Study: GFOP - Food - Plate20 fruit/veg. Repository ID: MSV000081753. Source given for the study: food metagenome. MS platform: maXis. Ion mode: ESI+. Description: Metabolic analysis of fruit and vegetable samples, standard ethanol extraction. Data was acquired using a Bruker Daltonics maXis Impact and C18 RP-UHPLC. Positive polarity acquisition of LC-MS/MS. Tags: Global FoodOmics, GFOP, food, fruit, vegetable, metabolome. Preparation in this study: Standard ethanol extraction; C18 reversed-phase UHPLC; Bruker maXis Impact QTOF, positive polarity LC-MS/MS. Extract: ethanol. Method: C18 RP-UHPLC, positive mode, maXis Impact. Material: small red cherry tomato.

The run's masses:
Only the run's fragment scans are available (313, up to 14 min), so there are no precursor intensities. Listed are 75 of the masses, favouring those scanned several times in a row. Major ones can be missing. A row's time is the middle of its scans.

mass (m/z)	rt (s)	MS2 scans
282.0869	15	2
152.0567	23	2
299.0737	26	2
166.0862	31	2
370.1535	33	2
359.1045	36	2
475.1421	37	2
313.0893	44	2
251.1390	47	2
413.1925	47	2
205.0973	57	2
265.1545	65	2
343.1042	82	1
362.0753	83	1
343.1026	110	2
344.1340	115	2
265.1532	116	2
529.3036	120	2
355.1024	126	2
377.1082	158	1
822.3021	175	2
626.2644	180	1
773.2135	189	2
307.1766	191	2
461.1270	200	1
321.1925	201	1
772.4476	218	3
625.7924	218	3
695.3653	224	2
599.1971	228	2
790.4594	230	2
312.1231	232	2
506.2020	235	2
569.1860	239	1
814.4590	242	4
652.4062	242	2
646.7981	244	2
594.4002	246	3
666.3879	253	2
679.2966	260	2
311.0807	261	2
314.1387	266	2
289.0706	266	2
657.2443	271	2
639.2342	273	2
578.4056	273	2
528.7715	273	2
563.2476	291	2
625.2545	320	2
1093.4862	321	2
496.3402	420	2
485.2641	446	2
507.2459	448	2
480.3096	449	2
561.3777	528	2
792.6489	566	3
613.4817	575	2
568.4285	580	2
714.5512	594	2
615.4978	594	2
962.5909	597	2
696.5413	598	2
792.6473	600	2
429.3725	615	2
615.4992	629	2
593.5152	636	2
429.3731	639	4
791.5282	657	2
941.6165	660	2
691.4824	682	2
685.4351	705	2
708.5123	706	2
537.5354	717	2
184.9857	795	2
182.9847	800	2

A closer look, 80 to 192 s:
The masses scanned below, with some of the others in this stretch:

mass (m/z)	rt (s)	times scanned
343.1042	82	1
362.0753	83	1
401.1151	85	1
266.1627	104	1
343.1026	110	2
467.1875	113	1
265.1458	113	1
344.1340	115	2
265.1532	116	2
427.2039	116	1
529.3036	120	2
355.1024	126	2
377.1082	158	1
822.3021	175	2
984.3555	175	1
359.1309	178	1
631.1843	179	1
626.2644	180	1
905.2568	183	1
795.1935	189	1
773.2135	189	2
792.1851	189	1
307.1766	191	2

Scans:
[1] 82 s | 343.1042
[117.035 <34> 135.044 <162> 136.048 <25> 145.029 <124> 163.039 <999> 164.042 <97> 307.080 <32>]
[M+H]+ of C15H18O9; probably Caffeic acid hexoside, O=C(C=Cc1ccc(O)c(O)c1)OC1OC(CO)C(O)C(O)C1O or a near isomer. (p = 0.80). Class: Cinnamic acids and derivatives.
Chance of each structure for C15H18O9 [M+H]+:
- 30% Caffeic acid hexoside, O=C(C=Cc1ccc(O)c(O)c1)OC1OC(CO)C(O)C(O)C1O
- 4% Caffeic acid 3-glucoside, O=C(O)C=Cc1ccc(O)c(OC2OC(CO)C(O)C(O)C2O)c1
- 66% other
Fragment ions:
- 135.044 = C8H7O2+
- 145.029 = C9H5O2+
- 163.039 = C9H7O3+

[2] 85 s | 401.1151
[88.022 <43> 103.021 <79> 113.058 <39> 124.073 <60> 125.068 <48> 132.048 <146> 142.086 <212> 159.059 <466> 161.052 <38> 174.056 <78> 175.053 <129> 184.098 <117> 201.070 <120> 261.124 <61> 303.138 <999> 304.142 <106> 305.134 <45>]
Tentatively S-acetylphosphopantotheine, CC(=O)SCCNC(=O)CCNC(=O)C(O)C(C)(C)COP(=O)(O)O (C13H25N2O8PS, [M+H]+). (p = 0.69). Class: Carboxylic acids and derivatives.
Chance of each structure for C13H25N2O8PS [M+H]+:
- 69% S-acetylphosphopantotheine, CC(=O)SCCNC(=O)CCNC(=O)C(O)C(C)(C)COP(=O)(O)O
- 31% other
Fragment ions:
- 88.022 = C3H6NS+
- 103.021 = C4H7OS+
- 132.048 = C5H10NOS+
- 142.086 = C7H12NO2+
- 159.059 = C6H11N2OS+
- 175.053 = C6H11N2O2S+
- 201.070 = C8H13N2O2S+
- 261.124 = C12H22O4P+
- 303.138 = C13H23N2O4S+

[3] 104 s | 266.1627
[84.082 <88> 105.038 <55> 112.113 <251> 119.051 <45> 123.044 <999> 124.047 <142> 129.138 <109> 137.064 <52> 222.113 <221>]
Fragments with one fitting formula: 129.138 C7H17N2+.

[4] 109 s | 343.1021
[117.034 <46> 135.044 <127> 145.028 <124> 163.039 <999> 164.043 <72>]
[M+H]+ of C15H18O9; probably Caffeic acid hexoside, O=C(C=Cc1ccc(O)c(O)c1)OC1OC(CO)C(O)C(O)C1O or a near isomer. (p = 0.80).
Chance of each structure for C15H18O9 [M+H]+:
- 30% Caffeic acid hexoside, O=C(C=Cc1ccc(O)c(O)c1)OC1OC(CO)C(O)C(O)C1O
- 4% Caffeic acid 3-glucoside, O=C(O)C=Cc1ccc(O)c(OC2OC(CO)C(O)C(O)C2O)c1
- 66% other
Fragment ions:
- 117.034 = C8H5O+
- 135.044 = C8H7O2+
- 145.028 = C9H5O2+
- 163.039 = C9H7O3+

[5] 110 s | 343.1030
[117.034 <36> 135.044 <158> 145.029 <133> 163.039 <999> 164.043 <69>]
[M+H]+ of C15H18O9; probably Caffeic acid hexoside, O=C(C=Cc1ccc(O)c(O)c1)OC1OC(CO)C(O)C(O)C1O or a near isomer. (p = 0.80). Class: Cinnamic acids and derivatives.
Chance of each structure for C15H18O9 [M+H]+:
- 30% Caffeic acid hexoside, O=C(C=Cc1ccc(O)c(O)c1)OC1OC(CO)C(O)C(O)C1O
- 4% Caffeic acid 3-glucoside, O=C(O)C=Cc1ccc(O)c(OC2OC(CO)C(O)C(O)C2O)c1
- 66% other
Fragment ions:
- 135.044 = C8H7O2+
- 145.029 = C9H5O2+
- 163.039 = C9H7O3+

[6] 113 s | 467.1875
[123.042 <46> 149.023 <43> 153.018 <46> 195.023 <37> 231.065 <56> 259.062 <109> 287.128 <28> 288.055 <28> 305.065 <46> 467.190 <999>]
C21H32NaO10+; most likely C21H32O10 as [M+Na]+. No structure assigned. (p = 0.79).
Fragment ions:
- 123.042 = C5H8NaO2+
- 149.023 = C8H5O3+
- 153.018 = C7H5O4+
- 231.065 = C13H11O4+
- 467.190 = C21H32NaO10+ precursor

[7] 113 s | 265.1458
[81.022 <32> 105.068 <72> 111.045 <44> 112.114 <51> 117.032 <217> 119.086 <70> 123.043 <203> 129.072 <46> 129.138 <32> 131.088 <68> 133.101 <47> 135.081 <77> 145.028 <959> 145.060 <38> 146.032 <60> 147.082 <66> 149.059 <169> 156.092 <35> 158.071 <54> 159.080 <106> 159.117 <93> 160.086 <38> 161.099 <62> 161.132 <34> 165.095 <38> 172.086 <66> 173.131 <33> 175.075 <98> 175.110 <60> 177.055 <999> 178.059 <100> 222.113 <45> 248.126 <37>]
Fragments with one fitting formula: 172.086 C10H10N3+, 159.117 C12H15+, 158.071 C9H8N3+, 135.081 C9H11O+.

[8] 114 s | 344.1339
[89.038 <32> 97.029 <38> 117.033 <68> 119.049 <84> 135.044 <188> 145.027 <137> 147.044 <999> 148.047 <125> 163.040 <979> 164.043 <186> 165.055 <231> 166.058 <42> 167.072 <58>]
C15H22NO8+; most likely C15H18O8 as [M+NH4]+. No structure assigned. (p = 0.90).
Fragment ions:
- 117.033 = C8H5O+
- 119.049 = C8H7O+
- 135.044 = C8H7O2+
- 145.027 = C9H5O2+
- 147.044 = C9H7O2+
- 163.040 = C9H7O3+
- 165.055 = C9H9O3+

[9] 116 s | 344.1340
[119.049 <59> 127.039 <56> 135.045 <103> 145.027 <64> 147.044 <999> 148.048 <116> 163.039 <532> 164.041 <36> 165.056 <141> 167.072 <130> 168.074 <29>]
[M+NH4]+ of C15H18O8; a weak lead is Coumaroyl Hexoside, O=C(C=Cc1ccc(O)cc1)OC1OC(CO)C(O)C(O)C1O or something close to it. (p = 0.55).
Fragment ions:
- 119.049 = C8H7O+
- 127.039 = C6H7O3+
- 147.044 = C9H7O2+
- 163.039 = C9H7O3+
- 165.056 = C12H7N+•

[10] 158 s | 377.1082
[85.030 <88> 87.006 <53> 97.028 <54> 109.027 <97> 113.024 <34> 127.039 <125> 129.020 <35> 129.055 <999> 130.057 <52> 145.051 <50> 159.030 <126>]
Fragments with one fitting formula: 145.051 C7H5N4+, 129.055 C6H9O3+, 127.039 C6H7O3+, 97.028 C5H5O2+.

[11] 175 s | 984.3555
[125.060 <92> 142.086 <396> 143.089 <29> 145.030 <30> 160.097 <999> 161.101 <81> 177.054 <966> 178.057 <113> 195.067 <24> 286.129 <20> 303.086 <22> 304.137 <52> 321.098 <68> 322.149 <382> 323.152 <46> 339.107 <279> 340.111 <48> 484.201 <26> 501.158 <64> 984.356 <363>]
Fragments with one fitting formula: 160.097 C7H14NO3+, 142.086 C7H12NO2+, 125.060 C7H9O2+.

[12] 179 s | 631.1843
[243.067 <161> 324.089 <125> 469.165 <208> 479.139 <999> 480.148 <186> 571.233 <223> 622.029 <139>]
Ion formula probably C25H36NaO17+. (p = 0.72).
Fragment ions:
- 480.148 = C19H28O14+•

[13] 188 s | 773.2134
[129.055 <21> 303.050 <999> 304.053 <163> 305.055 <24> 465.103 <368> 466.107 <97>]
[M+H]+ of C33H40O21; a weak lead is CC1OC(OCC2OC(Oc3cc(O)c4c(=O)c(OC5OC(CO)C(O)C(O)C5O)c(-c5ccc(O)c(O)c5)oc4c3)C(O)C(O)C2O)C(O)C(O)C1O or something close to it. (p = 0.53). Class: Flavonoids.
Fragment ions:
- 303.050 = C15H11O7+
- 465.103 = C21H21O12+

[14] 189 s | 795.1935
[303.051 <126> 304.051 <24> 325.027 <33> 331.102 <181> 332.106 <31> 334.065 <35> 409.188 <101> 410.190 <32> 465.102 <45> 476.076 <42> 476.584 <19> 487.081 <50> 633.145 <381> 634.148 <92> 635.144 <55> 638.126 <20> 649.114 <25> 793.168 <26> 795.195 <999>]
Elutes with scan 13, and together they fit one molecule, C33H40O21, as [M+H]+ there and [M+Na]+ here. The ion is then C33H40NaO21+.
Chance of each structure for C33H40O21 [M+Na]+:
- 8% CC1OC(OCC2OC(Oc3cc4c(=O)cc(OC5OC(CO)C(O)C(O)C5O)cc-4oc3-c3cc(O)c(O)c(O)c3)C(O)C(O)C2O)C(O)C(O)C1O
- 5% quercetin 3-rutinoside-7-galactoside, CC1OC(OCC2OC(Oc3c(-c4ccc(O)c(O)c4)oc4cc(OC5OC(CO)C(O)C(O)C5O)cc(O)c4c3=O)C(O)C(O)C2O)C(O)C(O)C1O
- 87% other
Fragment ions:
- 303.051 = C15H11O7+
- 331.102 = C14H19O9+
- 465.102 = C21H21O12+
- 476.076 = C16H21NaO15+•
- 633.145 = C29H29O16+
- 795.195 = C33H40NaO21+ precursor

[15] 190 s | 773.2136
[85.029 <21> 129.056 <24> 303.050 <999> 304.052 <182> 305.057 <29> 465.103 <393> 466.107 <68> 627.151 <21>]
[M+H]+ of C33H40O21; a weak lead is CC1OC(OCC2OC(Oc3cc(O)c4c(=O)c(OC5OC(CO)C(O)C(O)C5O)c(-c5ccc(O)c(O)c5)oc4c3)C(O)C(O)C2O)C(O)C(O)C1O or something close to it. (p = 0.53). Class: Flavonoids.
Fragment ions:
- 303.050 = C15H11O7+
- 465.103 = C21H21O12+

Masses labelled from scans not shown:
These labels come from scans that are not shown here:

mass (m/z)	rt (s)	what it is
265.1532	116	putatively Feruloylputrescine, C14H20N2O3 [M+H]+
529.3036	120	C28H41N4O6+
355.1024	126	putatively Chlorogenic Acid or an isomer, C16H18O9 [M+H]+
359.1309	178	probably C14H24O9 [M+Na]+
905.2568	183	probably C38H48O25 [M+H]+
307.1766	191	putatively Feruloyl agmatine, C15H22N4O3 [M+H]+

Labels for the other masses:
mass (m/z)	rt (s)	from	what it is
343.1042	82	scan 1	likely Caffeic acid hexoside or an isomer, C15H18O9 [M+H]+
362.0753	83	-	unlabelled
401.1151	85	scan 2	tentatively S-acetylphosphopantotheine, C13H25N2O8PS [M+H]+
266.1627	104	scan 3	unlabelled
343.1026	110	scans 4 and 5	likely Caffeic acid hexoside or an isomer, C15H18O9 [M+H]+
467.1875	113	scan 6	probably C21H32O10 [M+Na]+
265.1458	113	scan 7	unlabelled
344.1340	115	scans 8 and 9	tentatively Coumaroyl Hexoside or an isomer, C15H18O8 [M+NH4]+
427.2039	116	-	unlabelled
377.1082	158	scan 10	unlabelled
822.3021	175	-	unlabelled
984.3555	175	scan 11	unlabelled
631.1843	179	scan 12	tentatively C25H36NaO17+
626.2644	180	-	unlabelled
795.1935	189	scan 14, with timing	probably [M+Na]+ of the molecule that gives 773.2135 (C33H40O21)
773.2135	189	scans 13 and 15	tentatively CC1OC(OCC2OC(Oc3cc(O)c4c(=O)c(OC5OC(CO)C(O)C(O)C5O)c(-c5ccc(O)c(O)c5)oc4c3)C(O)C(O)C2O)C(O)C(O)C1O or an isomer, C33H40O21 [M+H]+
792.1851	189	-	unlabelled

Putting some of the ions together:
- At 189 s, 2 masses probably come from one molecule, tentatively CC1OC(OCC2OC(Oc3cc(O)c4c(=O)c(OC5OC(CO)C(O)C(O)C5O)c(-c5ccc(O)c(O)c5)oc4c3)C(O)C(O)C2O)C(O)C(O)C1O or an isomer (C33H40O21): 773.2135 [M+H]+ and 795.1935 [M+Na]+.